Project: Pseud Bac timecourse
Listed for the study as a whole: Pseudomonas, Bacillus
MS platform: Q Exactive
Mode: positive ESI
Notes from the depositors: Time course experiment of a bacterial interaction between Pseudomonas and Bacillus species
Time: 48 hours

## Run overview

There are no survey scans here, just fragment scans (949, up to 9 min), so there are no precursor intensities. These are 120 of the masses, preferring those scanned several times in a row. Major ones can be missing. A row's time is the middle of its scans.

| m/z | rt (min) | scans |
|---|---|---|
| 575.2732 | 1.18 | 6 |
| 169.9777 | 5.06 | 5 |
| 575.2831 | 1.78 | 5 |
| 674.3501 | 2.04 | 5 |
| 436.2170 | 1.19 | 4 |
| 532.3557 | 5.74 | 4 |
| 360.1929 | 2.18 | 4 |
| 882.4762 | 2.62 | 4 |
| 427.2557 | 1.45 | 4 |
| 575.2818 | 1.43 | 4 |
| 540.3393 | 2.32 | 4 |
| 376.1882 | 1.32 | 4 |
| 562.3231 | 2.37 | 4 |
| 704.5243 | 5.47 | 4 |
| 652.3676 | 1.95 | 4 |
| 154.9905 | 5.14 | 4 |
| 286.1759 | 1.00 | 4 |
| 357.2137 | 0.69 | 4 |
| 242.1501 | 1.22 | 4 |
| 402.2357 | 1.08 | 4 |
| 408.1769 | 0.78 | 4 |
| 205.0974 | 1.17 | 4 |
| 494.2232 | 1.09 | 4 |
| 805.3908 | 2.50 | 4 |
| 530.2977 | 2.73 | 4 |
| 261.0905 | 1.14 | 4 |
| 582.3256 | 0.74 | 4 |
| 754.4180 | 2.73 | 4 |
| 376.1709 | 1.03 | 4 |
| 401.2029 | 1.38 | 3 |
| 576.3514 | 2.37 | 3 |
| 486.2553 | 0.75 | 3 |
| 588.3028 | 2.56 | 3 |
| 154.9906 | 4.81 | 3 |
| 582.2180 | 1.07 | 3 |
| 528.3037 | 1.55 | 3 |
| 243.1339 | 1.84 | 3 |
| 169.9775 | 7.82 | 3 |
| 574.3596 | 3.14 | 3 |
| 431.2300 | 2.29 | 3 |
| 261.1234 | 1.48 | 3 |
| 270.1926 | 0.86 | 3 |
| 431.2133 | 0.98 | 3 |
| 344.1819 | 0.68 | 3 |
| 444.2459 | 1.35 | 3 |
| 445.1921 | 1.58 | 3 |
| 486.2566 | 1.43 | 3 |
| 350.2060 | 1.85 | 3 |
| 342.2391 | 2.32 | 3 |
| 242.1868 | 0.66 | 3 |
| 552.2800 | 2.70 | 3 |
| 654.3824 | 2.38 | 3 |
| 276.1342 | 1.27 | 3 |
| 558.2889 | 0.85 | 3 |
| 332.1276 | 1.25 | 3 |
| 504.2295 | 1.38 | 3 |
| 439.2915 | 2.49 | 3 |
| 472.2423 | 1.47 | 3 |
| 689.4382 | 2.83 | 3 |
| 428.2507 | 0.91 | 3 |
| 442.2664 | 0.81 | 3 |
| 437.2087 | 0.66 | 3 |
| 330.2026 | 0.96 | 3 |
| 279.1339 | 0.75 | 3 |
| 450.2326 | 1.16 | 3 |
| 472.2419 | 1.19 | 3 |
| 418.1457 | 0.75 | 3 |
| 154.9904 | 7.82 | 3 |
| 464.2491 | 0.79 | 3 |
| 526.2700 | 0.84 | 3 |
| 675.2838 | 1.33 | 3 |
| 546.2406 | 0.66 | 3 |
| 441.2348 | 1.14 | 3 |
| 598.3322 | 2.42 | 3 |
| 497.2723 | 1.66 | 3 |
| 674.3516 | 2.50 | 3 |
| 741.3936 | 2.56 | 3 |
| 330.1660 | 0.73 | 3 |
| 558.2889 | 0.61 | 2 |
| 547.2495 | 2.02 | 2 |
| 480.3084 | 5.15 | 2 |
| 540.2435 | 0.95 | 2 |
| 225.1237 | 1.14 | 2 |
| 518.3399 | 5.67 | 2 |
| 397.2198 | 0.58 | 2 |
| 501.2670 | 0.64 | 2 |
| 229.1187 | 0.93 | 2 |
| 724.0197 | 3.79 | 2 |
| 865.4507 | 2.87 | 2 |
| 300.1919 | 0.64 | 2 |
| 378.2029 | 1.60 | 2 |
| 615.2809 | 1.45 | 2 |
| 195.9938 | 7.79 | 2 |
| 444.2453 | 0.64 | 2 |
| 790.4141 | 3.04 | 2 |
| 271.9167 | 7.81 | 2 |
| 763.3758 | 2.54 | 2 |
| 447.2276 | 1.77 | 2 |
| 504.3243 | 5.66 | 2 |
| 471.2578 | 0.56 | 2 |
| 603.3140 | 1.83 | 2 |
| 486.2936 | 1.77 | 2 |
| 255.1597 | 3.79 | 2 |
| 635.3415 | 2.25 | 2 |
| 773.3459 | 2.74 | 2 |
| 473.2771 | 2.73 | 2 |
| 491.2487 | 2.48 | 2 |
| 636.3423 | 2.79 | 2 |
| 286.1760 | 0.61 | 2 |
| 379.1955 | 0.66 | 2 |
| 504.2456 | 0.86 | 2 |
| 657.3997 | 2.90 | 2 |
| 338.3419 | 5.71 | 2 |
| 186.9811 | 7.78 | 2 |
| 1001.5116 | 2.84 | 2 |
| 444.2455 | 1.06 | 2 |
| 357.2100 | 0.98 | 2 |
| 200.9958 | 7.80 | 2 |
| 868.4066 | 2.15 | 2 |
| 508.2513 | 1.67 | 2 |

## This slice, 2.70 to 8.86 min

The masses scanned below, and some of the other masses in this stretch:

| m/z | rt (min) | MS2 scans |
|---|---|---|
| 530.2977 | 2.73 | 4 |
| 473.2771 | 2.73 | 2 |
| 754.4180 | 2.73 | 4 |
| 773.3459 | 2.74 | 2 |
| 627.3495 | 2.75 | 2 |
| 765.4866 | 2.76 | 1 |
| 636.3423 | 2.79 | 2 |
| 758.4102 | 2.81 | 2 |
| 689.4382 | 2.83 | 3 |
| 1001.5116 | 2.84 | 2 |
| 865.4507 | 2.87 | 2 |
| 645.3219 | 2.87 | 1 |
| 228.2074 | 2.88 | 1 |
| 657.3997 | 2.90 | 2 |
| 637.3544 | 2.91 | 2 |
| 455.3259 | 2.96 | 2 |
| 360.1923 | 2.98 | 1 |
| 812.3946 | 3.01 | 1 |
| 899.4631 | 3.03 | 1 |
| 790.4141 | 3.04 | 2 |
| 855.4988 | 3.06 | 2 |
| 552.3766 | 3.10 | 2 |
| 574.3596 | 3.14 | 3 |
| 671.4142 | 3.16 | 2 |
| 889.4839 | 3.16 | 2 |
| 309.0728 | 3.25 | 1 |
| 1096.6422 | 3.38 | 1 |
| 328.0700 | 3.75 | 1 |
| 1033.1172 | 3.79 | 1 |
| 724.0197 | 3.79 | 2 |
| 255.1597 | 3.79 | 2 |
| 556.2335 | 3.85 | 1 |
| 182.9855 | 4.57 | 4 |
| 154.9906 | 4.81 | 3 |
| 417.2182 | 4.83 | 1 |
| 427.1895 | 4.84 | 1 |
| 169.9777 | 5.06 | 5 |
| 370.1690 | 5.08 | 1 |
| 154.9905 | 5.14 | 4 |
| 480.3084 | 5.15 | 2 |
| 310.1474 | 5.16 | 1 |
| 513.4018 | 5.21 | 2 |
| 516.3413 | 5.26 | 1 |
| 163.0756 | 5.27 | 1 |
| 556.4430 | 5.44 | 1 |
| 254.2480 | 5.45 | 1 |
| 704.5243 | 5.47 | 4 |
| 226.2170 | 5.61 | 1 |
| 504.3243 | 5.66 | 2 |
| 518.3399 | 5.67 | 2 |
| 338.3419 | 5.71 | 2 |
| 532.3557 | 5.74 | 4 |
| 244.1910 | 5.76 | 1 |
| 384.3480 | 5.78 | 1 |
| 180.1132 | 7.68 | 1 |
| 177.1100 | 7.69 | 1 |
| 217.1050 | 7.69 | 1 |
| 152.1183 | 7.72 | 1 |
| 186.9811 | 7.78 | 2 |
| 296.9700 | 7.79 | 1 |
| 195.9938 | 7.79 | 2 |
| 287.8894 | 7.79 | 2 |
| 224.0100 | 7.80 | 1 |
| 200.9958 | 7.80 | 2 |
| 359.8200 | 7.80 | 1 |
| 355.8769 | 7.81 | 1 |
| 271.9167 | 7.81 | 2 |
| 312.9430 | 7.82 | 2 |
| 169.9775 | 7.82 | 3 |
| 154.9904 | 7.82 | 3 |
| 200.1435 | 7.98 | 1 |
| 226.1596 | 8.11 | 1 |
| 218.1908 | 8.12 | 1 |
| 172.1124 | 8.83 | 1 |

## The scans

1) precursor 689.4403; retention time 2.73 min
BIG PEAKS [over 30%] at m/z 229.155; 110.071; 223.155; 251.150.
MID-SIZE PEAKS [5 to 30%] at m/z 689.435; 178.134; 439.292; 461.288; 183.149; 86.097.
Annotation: [M+H]+ of C34H56N8O7; a weak lead is CC(C)CC(NC(=O)C1CCCN1C(=O)C(CC(C)C)NC(=O)C1CCCN1C(=O)C(CC(C)C)NC(=O)C(N)Cc1cnc[nH]1)C(=O)O or something close to it.
Chance of each structure for C34H56N8O7 [M+H]+:
CC(C)CC(NC(=O)C1CCCN1C(=O)C(CC(C)C)NC(=O)C1CCCN1C(=O)C(CC(C)C)NC(=O)C(N)Cc1cnc[nH]1)C(=O)O 31%
CC(C)CC(N)C(=O)NC(Cc1cnc[nH]1)C(=O)NC(CC(C)C)C(=O)N1CCCC1C(=O)NC(CC(C)C)C(=O)N1CCCC1C(=O)O 4%
not listed 65%
Peak formulas, by exact mass:
m/z 86.097 C5H12N+
m/z 110.071 C5H8N3+
m/z 178.134 C10H16N3+
m/z 183.149 C10H19N2O+
m/z 223.155 C11H19N4O+
m/z 229.155 C11H21N2O3+
m/z 689.435 C34H57N8O7+ (precursor)

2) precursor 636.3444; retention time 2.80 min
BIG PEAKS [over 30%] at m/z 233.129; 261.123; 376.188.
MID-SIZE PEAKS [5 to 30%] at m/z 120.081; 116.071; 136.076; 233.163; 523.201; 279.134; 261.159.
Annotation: Small ions: 136.076 C8H10NO+, 120.081 C8H10N+, 116.071 C5H10NO2+. No formula scored well. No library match.

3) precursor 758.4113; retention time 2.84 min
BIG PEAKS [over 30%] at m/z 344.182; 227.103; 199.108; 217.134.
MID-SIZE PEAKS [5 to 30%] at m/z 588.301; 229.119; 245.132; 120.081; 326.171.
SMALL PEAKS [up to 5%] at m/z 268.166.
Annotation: C37H56N7O10+; most likely C37H55N7O10 as [M+H]+. No structure assigned.
Chance of each structure for C37H55N7O10 [M+H]+:
CC(NC(=O)C(N)C(C)C)C(=O)N1CCCC1C(=O)NC(Cc1ccccc1)C(=O)N1CCCC1C(=O)NC(CCC(=O)O)C(=O)NC(C(=O)O)C(C)C (in silico) 15%
not listed 85%
Peak formulas, by exact mass:
m/z 120.081 C8H10N+
m/z 199.108 C9H15N2O3+
m/z 217.134 C13H17N2O+
m/z 245.132 C19H17+
m/z 268.166 C13H22N3O3+

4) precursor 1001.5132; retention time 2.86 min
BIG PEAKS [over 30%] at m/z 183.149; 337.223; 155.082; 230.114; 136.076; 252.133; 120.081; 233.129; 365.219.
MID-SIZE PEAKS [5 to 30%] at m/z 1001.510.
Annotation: [M+H]+ of C50H68N10O12; a weak lead is CCC(C)C(NC(=O)C1CCCN1C(=O)CNC(=O)C1CCCN1C(=O)C(Cc1ccccc1)NC(=O)C1CCCN1C(=O)C(N)Cc1ccc(O)cc1)C(=O)N1CCCC1C(=O)NC(CC(N)=O)C(=O)O or something close to it.
Chance of each structure for C50H68N10O12 [M+H]+:
CCC(C)C(NC(=O)C1CCCN1C(=O)CNC(=O)C1CCCN1C(=O)C(Cc1ccccc1)NC(=O)C1CCCN1C(=O)C(N)Cc1ccc(O)cc1)C(=O)N1CCCC1C(=O)NC(CC(N)=O)C(=O)O 39%
not listed 61%
Peak formulas, by exact mass:
m/z 120.081 C8H10N+
m/z 136.076 C8H10NO+
m/z 155.082 C7H11N2O2+
m/z 183.149 C10H19N2O+
m/z 233.129 C13H17N2O2+
m/z 252.133 C12H18N3O3+
m/z 1001.510 C50H69N10O12+ (precursor)

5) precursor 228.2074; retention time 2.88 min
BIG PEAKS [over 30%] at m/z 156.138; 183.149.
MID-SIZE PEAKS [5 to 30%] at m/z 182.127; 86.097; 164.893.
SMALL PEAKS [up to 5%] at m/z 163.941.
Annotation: Tentative composition C12H26N3O+.
Peak formulas, by exact mass:
m/z 86.097 C5H12N+
m/z 156.138 C9H18NO+
m/z 183.149 C10H19N2O+

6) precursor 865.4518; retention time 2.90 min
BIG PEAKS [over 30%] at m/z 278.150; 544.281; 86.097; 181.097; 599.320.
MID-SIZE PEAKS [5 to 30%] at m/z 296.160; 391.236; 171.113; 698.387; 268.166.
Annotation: Small ions: 86.097 C5H12N+. No formula scored well. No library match.

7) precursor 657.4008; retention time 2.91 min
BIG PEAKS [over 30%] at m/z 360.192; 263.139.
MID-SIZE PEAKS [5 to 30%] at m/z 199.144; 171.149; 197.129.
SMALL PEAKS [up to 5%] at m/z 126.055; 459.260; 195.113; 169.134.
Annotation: [M+H]+ of C34H52N6O7; probably CC(C)C(N)C(=O)NC(C(=O)NC(C(=O)N1CCCC1C(=O)N1CCCC1C(=O)NC(Cc1ccccc1)C(=O)O)C(C)C)C(C)C or a near isomer. Class: Polypeptides.
Peak formulas, by exact mass:
m/z 126.055 C6H8NO2+
m/z 169.134 C9H17N2O+
m/z 171.149 C9H19N2O+
m/z 195.113 C10H15N2O2+
m/z 197.129 C10H17N2O2+
m/z 199.144 C10H19N2O2+
m/z 263.139 C14H19N2O3+
m/z 360.192 C19H26N3O4+
m/z 459.260 C24H35N4O5+

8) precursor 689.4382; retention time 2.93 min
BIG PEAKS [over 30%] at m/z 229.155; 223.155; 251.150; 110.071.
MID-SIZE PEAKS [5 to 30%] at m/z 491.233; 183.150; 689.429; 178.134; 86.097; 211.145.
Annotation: [M+H]+ of C34H56N8O7; a weak lead is CC(C)CC(NC(=O)C1CCCN1C(=O)C(CC(C)C)NC(=O)C1CCCN1C(=O)C(CC(C)C)NC(=O)C(N)Cc1cnc[nH]1)C(=O)O or something close to it.
Chance of each structure for C34H56N8O7 [M+H]+:
CC(C)CC(NC(=O)C1CCCN1C(=O)C(CC(C)C)NC(=O)C1CCCN1C(=O)C(CC(C)C)NC(=O)C(N)Cc1cnc[nH]1)C(=O)O 31%
CC(C)CC(N)C(=O)NC(Cc1cnc[nH]1)C(=O)NC(CC(C)C)C(=O)N1CCCC1C(=O)NC(CC(C)C)C(=O)N1CCCC1C(=O)O 4%
not listed 65%
Peak formulas, by exact mass:
m/z 86.097 C5H12N+
m/z 110.071 C5H8N3+
m/z 178.134 C10H16N3+
m/z 183.150 C10H19N2O+
m/z 211.145 C11H19N2O2+
m/z 223.155 C11H19N4O+
m/z 229.155 C11H21N2O3+
m/z 689.429 C34H57N8O7+ (precursor)

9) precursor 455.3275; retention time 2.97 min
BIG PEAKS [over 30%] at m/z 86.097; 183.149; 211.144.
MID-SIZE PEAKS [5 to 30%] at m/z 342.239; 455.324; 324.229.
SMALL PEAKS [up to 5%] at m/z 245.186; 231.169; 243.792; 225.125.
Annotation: Candidate ion formulas, none certain: C28H43N2O3+, score 0.75. Top candidate: [M+H]+ of C28H42N2O3. Under C28H43N2O3+: assigned ions: 211.144 C11H19N2O2+, 183.149 C10H19N2O+, 86.097 C5H12N+. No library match.

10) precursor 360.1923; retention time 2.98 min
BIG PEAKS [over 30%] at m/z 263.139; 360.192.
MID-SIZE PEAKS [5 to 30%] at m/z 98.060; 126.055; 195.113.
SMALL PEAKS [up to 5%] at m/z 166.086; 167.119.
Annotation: [M+H]+ of C19H25N3O4; a weak lead is Pro-Pro-Phe, O=C(O)C(Cc1ccccc1)NC(=O)C1CCCN1C(=O)C1CCCN1 or something close to it.
Chance of each structure for C19H25N3O4 [M+H]+:
Pro-Pro-Phe, O=C(O)C(Cc1ccccc1)NC(=O)C1CCCN1C(=O)C1CCCN1 33%
Pro-Phe-Pro, O=C(NC(Cc1ccccc1)C(=O)N1CCCC1C(=O)O)C1CCCN1 9%
not listed 58%
Peak formulas, by exact mass:
m/z 98.060 C5H8NO+
m/z 126.055 C6H8NO2+
m/z 195.113 C10H15N2O2+
m/z 263.139 C14H19N2O3+
m/z 360.192 C19H26N3O4+ (precursor)

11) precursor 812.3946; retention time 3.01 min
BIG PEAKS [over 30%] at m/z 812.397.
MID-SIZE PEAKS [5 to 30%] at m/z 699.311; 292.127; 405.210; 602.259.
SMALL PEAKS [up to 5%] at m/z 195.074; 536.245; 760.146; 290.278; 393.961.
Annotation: [M+Na]+ of C41H55N7O9; a weak lead is CCC(C)C(NC(=O)C1CCCN1C(=O)CNC(=O)C1CCCN1C(=O)C(Cc1ccccc1)NC(=O)C1CCCN1C(=O)C(N)Cc1ccc(O)cc1)C(=O)O or something close to it.
Peak formulas, by exact mass:
m/z 195.074 C7H12N2NaO3+
m/z 812.397 C41H55N7NaO9+ (precursor)

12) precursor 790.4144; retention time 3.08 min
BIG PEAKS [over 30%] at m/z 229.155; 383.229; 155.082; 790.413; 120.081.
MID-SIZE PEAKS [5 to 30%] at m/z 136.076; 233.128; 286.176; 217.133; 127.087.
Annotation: Elutes with scan 11, and together they fit one molecule, C41H55N7O9, as [M+Na]+ there and [M+H]+ here. [M+H]+ of C41H55N7O9; probably CCC(C)C(NC(=O)C1CCCN1C(=O)CNC(=O)C1CCCN1C(=O)C(Cc1ccccc1)NC(=O)C1CCCN1C(=O)C(N)Cc1ccc(O)cc1)C(=O)O or a near isomer.
Peak formulas, by exact mass:
m/z 120.081 C8H10N+
m/z 127.087 C6H11N2O+
m/z 136.076 C8H10NO+
m/z 155.082 C7H11N2O2+
m/z 217.133 C13H17N2O+
m/z 229.155 C11H21N2O3+
m/z 233.128 C13H17N2O2+
m/z 286.176 C13H24N3O4+
m/z 790.413 C41H56N7O9+ (precursor)

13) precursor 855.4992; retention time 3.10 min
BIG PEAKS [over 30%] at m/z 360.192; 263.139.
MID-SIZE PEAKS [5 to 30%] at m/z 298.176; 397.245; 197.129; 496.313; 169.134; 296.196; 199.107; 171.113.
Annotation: [M+H]+ of C43H66N8O10; a weak lead is CC(C)C(NC(=O)C(NC(=O)C1CCCN1C(=O)C(N)C(C)O)C(C)C)C(=O)NC(C(=O)N1CCCC1C(=O)N1CCCC1C(=O)NC(Cc1ccccc1)C(=O)O)C(C)C or something close to it. Class: Polypeptides.
Peak formulas, by exact mass:
m/z 169.134 C9H17N2O+
m/z 171.113 C8H15N2O2+
m/z 197.129 C10H17N2O2+
m/z 199.107 C9H15N2O3+
m/z 263.139 C14H19N2O3+
m/z 296.196 C15H26N3O3+
m/z 298.176 C14H24N3O4+

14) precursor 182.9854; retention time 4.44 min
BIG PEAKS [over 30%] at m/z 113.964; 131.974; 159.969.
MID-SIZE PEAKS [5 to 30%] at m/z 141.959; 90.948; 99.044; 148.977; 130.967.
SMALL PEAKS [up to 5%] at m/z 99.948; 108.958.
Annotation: Likely inorganic or metal-containing ion.

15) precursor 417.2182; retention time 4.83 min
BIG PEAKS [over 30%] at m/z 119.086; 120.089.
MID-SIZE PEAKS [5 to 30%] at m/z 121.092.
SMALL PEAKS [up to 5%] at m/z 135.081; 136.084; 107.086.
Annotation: Candidate ion formulas, none certain: C26H29N2O3+, score 0.77. Top candidate: [M+H]+ of C26H28N2O3. Under C26H29N2O3+: peaks explained: 135.081 C9H11O+, 119.086 C9H11+. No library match.

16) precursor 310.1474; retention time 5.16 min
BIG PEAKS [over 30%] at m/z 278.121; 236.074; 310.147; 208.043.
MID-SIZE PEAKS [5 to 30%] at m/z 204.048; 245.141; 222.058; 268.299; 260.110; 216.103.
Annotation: Tentative composition C16H24NO3S+.
Peak formulas, by exact mass:
m/z 208.043 C10H10NO2S+
m/z 216.103 C13H14NO2+
m/z 222.058 C11H12NO2S+
m/z 236.074 C12H14NO2S+
m/z 245.141 C15H19NO2+•
m/z 260.110 C15H18NOS+
m/z 278.121 C15H20NO2S+
m/z 310.147 C16H24NO3S+ (precursor)

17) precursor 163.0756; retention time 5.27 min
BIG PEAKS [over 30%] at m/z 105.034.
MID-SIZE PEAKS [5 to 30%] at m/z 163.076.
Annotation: C10H11O2+; most likely C10H10O2 as [M+H]+. No structure assigned.
Chance of each structure for C10H10O2 [M+H]+:
Allyl benzoate, C=CCOC(=O)c1ccccc1 35%
Benzoylacetone, CC(=O)CC(=O)c1ccccc1 9%
not listed 56%
Peak formulas, by exact mass:
m/z 105.034 C7H5O+
m/z 163.076 C10H11O2+ (precursor)

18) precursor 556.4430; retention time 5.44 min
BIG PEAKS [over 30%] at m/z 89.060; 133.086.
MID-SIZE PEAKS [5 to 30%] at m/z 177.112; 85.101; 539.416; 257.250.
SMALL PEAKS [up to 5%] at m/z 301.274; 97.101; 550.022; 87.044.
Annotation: [M+NH4]+ of C28H58O9; a weak lead is Octaethylene glycol monododecyl ether, CCCCCCCCCCCCOCCOCCOCCOCCOCCOCCOCCOCCO or something close to it. Class: Organooxygen compounds.
Peak formulas, by exact mass:
m/z 85.101 C6H13+
m/z 89.060 C4H9O2+
m/z 97.101 C7H13+
m/z 133.086 C6H13O3+
m/z 177.112 C8H17O4+
m/z 301.274 C18H37O3+
m/z 539.416 C28H59O9+

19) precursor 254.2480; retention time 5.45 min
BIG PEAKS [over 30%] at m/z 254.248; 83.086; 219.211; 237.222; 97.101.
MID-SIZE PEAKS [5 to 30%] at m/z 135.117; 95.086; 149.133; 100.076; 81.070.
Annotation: C16H32NO+; most likely C16H31NO as [M+H]+. No structure assigned. Class: Fatty Acyls.
Peak formulas, by exact mass:
m/z 81.070 C6H9+
m/z 83.086 C6H11+
m/z 95.086 C7H11+
m/z 97.101 C7H13+
m/z 100.076 C5H10NO+
m/z 135.117 C10H15+
m/z 219.211 C16H27+
m/z 237.222 C16H29O+
m/z 254.248 C16H32NO+ (precursor)

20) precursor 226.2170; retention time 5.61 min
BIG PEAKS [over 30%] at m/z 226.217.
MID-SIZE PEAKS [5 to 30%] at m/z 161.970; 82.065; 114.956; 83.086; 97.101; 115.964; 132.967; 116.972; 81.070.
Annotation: Tentative composition C14H28NO+. This spectrum alone may not be enough to confirm it.
Chance of each structure for C14H27NO [M+H]+:
1-(azepan-2-yl)octan-1-one, CCCCCCCC(=O)C1CCCCCN1 15%
Koreenceine C, CCCCCCCC(O)CC1=NCCCC1 15%
2-(6-methylpiperidin-2-yl)cyclooctan-1-ol, CC1CCCC(C2CCCCCCC2O)N1 3%
not listed 67%
Peak formulas, by exact mass:
m/z 81.070 C6H9+
m/z 82.065 C5H8N+
m/z 83.086 C6H11+
m/z 97.101 C7H13+
m/z 226.217 C14H28NO+ (precursor)

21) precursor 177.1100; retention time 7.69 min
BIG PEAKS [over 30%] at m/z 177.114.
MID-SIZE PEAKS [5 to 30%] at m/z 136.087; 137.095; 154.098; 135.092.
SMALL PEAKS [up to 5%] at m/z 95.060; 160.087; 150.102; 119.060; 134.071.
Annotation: Small ions: 95.060 C5H7N2+. No formula scored well. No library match.

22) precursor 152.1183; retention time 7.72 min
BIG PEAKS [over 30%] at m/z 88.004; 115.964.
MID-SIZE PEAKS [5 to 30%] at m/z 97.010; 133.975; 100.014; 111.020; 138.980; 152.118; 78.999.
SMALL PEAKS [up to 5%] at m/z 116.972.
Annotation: Tentative composition C8H14N3+. This spectrum alone may not be enough to confirm it. Some main peaks are unassigned, so the spectrum may be mixed.

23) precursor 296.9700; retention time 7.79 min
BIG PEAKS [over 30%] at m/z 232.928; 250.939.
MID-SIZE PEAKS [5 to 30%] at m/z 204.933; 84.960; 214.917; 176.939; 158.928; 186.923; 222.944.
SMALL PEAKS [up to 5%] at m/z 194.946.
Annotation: Likely inorganic or metal-containing ion.

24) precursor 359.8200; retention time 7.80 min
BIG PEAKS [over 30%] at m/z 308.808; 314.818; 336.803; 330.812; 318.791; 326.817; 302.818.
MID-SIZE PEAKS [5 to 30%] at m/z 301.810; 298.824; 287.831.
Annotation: Likely inorganic or metal-containing ion.

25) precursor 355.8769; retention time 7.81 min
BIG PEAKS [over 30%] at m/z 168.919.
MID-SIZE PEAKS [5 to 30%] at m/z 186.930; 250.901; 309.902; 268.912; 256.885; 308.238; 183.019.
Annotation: Likely inorganic or metal-containing ion.

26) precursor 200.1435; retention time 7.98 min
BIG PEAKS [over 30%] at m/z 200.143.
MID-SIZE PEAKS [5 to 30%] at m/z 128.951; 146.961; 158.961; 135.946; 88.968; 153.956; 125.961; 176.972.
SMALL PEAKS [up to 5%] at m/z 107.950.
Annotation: Likely inorganic or metal-containing ion.

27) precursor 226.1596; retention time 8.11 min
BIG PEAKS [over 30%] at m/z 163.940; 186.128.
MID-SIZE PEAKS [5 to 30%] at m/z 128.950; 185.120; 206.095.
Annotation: Tentative composition C16H20N+. Some main peaks are unassigned, so the spectrum may be mixed.

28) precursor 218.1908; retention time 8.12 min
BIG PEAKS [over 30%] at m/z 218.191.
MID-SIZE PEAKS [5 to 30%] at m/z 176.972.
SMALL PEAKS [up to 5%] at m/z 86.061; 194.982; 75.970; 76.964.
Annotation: Tentative composition C15H24N+.

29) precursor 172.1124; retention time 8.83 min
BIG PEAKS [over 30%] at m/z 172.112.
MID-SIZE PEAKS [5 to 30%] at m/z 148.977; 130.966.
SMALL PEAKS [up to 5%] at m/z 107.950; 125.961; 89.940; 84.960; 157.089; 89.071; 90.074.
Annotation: Likely inorganic or metal-containing ion.

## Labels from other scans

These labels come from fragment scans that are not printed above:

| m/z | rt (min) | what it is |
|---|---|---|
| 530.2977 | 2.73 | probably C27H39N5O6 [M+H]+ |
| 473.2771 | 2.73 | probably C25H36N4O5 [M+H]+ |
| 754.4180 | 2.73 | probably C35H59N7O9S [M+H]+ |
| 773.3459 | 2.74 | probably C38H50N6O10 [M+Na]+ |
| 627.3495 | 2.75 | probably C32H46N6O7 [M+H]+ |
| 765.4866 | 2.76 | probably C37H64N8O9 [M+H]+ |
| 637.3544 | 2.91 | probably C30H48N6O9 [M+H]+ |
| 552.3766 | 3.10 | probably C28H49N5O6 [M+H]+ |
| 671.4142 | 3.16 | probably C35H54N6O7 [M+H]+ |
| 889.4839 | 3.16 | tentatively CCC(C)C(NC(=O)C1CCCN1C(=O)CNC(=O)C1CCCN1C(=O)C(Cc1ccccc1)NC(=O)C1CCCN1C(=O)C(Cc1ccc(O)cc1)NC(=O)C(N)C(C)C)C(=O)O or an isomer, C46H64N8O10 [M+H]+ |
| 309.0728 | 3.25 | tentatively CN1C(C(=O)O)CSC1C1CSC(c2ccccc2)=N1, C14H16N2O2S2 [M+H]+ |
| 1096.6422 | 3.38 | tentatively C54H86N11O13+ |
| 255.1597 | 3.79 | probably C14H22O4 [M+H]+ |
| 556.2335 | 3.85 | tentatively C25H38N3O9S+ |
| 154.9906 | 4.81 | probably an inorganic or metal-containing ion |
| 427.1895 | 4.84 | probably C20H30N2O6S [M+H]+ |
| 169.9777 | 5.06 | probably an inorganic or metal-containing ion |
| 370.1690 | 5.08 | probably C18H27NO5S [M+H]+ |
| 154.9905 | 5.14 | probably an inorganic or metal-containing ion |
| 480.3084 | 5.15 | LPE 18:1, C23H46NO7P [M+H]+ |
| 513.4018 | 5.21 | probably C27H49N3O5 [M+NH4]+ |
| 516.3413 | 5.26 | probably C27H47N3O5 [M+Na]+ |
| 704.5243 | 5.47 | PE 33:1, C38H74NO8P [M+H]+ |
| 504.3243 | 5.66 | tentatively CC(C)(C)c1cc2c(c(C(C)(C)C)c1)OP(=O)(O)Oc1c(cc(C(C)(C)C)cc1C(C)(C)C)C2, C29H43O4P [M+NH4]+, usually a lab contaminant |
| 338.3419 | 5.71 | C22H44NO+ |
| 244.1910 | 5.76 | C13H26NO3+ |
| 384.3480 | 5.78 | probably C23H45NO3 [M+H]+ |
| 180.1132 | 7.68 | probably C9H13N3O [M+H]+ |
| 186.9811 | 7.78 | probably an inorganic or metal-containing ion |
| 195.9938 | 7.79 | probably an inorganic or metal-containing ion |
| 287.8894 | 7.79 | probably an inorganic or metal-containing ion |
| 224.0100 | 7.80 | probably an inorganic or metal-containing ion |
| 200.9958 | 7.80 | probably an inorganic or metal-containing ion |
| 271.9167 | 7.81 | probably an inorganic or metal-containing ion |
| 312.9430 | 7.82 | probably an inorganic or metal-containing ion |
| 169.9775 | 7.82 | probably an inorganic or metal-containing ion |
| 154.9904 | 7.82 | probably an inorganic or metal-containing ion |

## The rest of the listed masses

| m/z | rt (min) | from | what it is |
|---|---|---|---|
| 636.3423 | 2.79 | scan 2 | unlabelled |
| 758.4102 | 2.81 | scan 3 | probably C37H55N7O10 [M+H]+ |
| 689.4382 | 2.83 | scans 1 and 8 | tentatively CC(C)CC(NC(=O)C1CCCN1C(=O)C(CC(C)C)NC(=O)C1CCCN1C(=O)C(CC(C)C)NC(=O)C(N)Cc1cnc[nH]1)C(=O)O or an isomer, C34H56N8O7 [M+H]+ |
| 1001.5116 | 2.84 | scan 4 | tentatively CCC(C)C(NC(=O)C1CCCN1C(=O)CNC(=O)C1CCCN1C(=O)C(Cc1ccccc1)NC(=O)C1CCCN1C(=O)C(N)Cc1ccc(O)cc1)C(=O)N1CCCC1C(=O)NC(CC(N)=O)C(=O)O or an isomer, C50H68N10O12 [M+H]+ |
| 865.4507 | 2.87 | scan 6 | unlabelled |
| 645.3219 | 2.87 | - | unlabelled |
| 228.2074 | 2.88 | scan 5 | tentatively C12H26N3O+ |
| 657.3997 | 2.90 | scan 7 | likely CC(C)C(N)C(=O)NC(C(=O)NC(C(=O)N1CCCC1C(=O)N1CCCC1C(=O)NC(Cc1ccccc1)C(=O)O)C(C)C)C(C)C or an isomer, C34H52N6O7 [M+H]+ |
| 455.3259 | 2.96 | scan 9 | unlabelled |
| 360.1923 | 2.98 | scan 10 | tentatively Pro-Pro-Phe or an isomer, C19H25N3O4 [M+H]+ |
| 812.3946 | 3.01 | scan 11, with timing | probably [M+Na]+ of the molecule that gives 790.4141 (C41H55N7O9) |
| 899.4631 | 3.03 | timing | probably [M+2Na-H]+ of the molecule that gives 855.4988 (C43H66N8O10) |
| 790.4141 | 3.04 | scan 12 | likely CCC(C)C(NC(=O)C1CCCN1C(=O)CNC(=O)C1CCCN1C(=O)C(Cc1ccccc1)NC(=O)C1CCCN1C(=O)C(N)Cc1ccc(O)cc1)C(=O)O or an isomer, C41H55N7O9 [M+H]+ |
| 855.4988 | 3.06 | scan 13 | tentatively CC(C)C(NC(=O)C(NC(=O)C1CCCN1C(=O)C(N)C(C)O)C(C)C)C(=O)NC(C(=O)N1CCCC1C(=O)N1CCCC1C(=O)NC(Cc1ccccc1)C(=O)O)C(C)C or an isomer, C43H66N8O10 [M+H]+ |
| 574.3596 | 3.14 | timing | probably [M+Na]+ of the molecule that gives 552.3766 (C28H49N5O6) |
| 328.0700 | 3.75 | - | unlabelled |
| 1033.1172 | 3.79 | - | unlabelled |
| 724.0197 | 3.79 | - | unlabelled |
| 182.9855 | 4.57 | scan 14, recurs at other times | probably an inorganic or metal-containing ion (perhaps background, or a peak's tail) |
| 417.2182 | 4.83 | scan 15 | unlabelled |
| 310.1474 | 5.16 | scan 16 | tentatively C16H24NO3S+ |
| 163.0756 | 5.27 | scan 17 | probably C10H10O2 [M+H]+ |
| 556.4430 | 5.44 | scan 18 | tentatively Octaethylene glycol monododecyl ether or an isomer, C28H58O9 [M+NH4]+, usually a lab contaminant |
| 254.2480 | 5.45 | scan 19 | probably C16H31NO [M+H]+ |
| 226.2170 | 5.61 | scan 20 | tentatively C14H28NO+ |
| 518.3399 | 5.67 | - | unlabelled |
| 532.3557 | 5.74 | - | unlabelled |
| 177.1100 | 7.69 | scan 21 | unlabelled |
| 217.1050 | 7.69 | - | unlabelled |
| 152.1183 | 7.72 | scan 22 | tentatively C8H14N3+ (the spectrum may be mixed) |
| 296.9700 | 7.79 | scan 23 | probably an inorganic or metal-containing ion |
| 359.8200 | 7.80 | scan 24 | probably an inorganic or metal-containing ion |
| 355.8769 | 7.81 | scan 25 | probably an inorganic or metal-containing ion |
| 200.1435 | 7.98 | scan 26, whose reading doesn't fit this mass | unlabelled |
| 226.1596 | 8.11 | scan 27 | tentatively C16H20N+ (the spectrum may be mixed) |
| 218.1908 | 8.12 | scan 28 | tentatively C15H24N+ |
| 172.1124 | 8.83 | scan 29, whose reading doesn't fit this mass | unlabelled |

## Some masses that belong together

- At 3.04 min, 2 masses probably come from one molecule, likely CCC(C)C(NC(=O)C1CCCN1C(=O)CNC(=O)C1CCCN1C(=O)C(Cc1ccccc1)NC(=O)C1CCCN1C(=O)C(N)Cc1ccc(O)cc1)C(=O)O or an isomer (C41H55N7O9): 790.4141 [M+H]+ and 812.3946 [M+Na]+.
- At 3.06 min, 2 masses probably come from one molecule, tentatively CC(C)C(NC(=O)C(NC(=O)C1CCCN1C(=O)C(N)C(C)O)C(C)C)C(=O)NC(C(=O)N1CCCC1C(=O)N1CCCC1C(=O)NC(Cc1ccccc1)C(=O)O)C(C)C or an isomer (C43H66N8O10): 855.4988 [M+H]+ and 899.4631 [M+2Na-H]+.
- At 3.10 min, 2 masses probably come from one molecule, C28H49N5O6: 552.3766 [M+H]+ and 574.3596 [M+Na]+.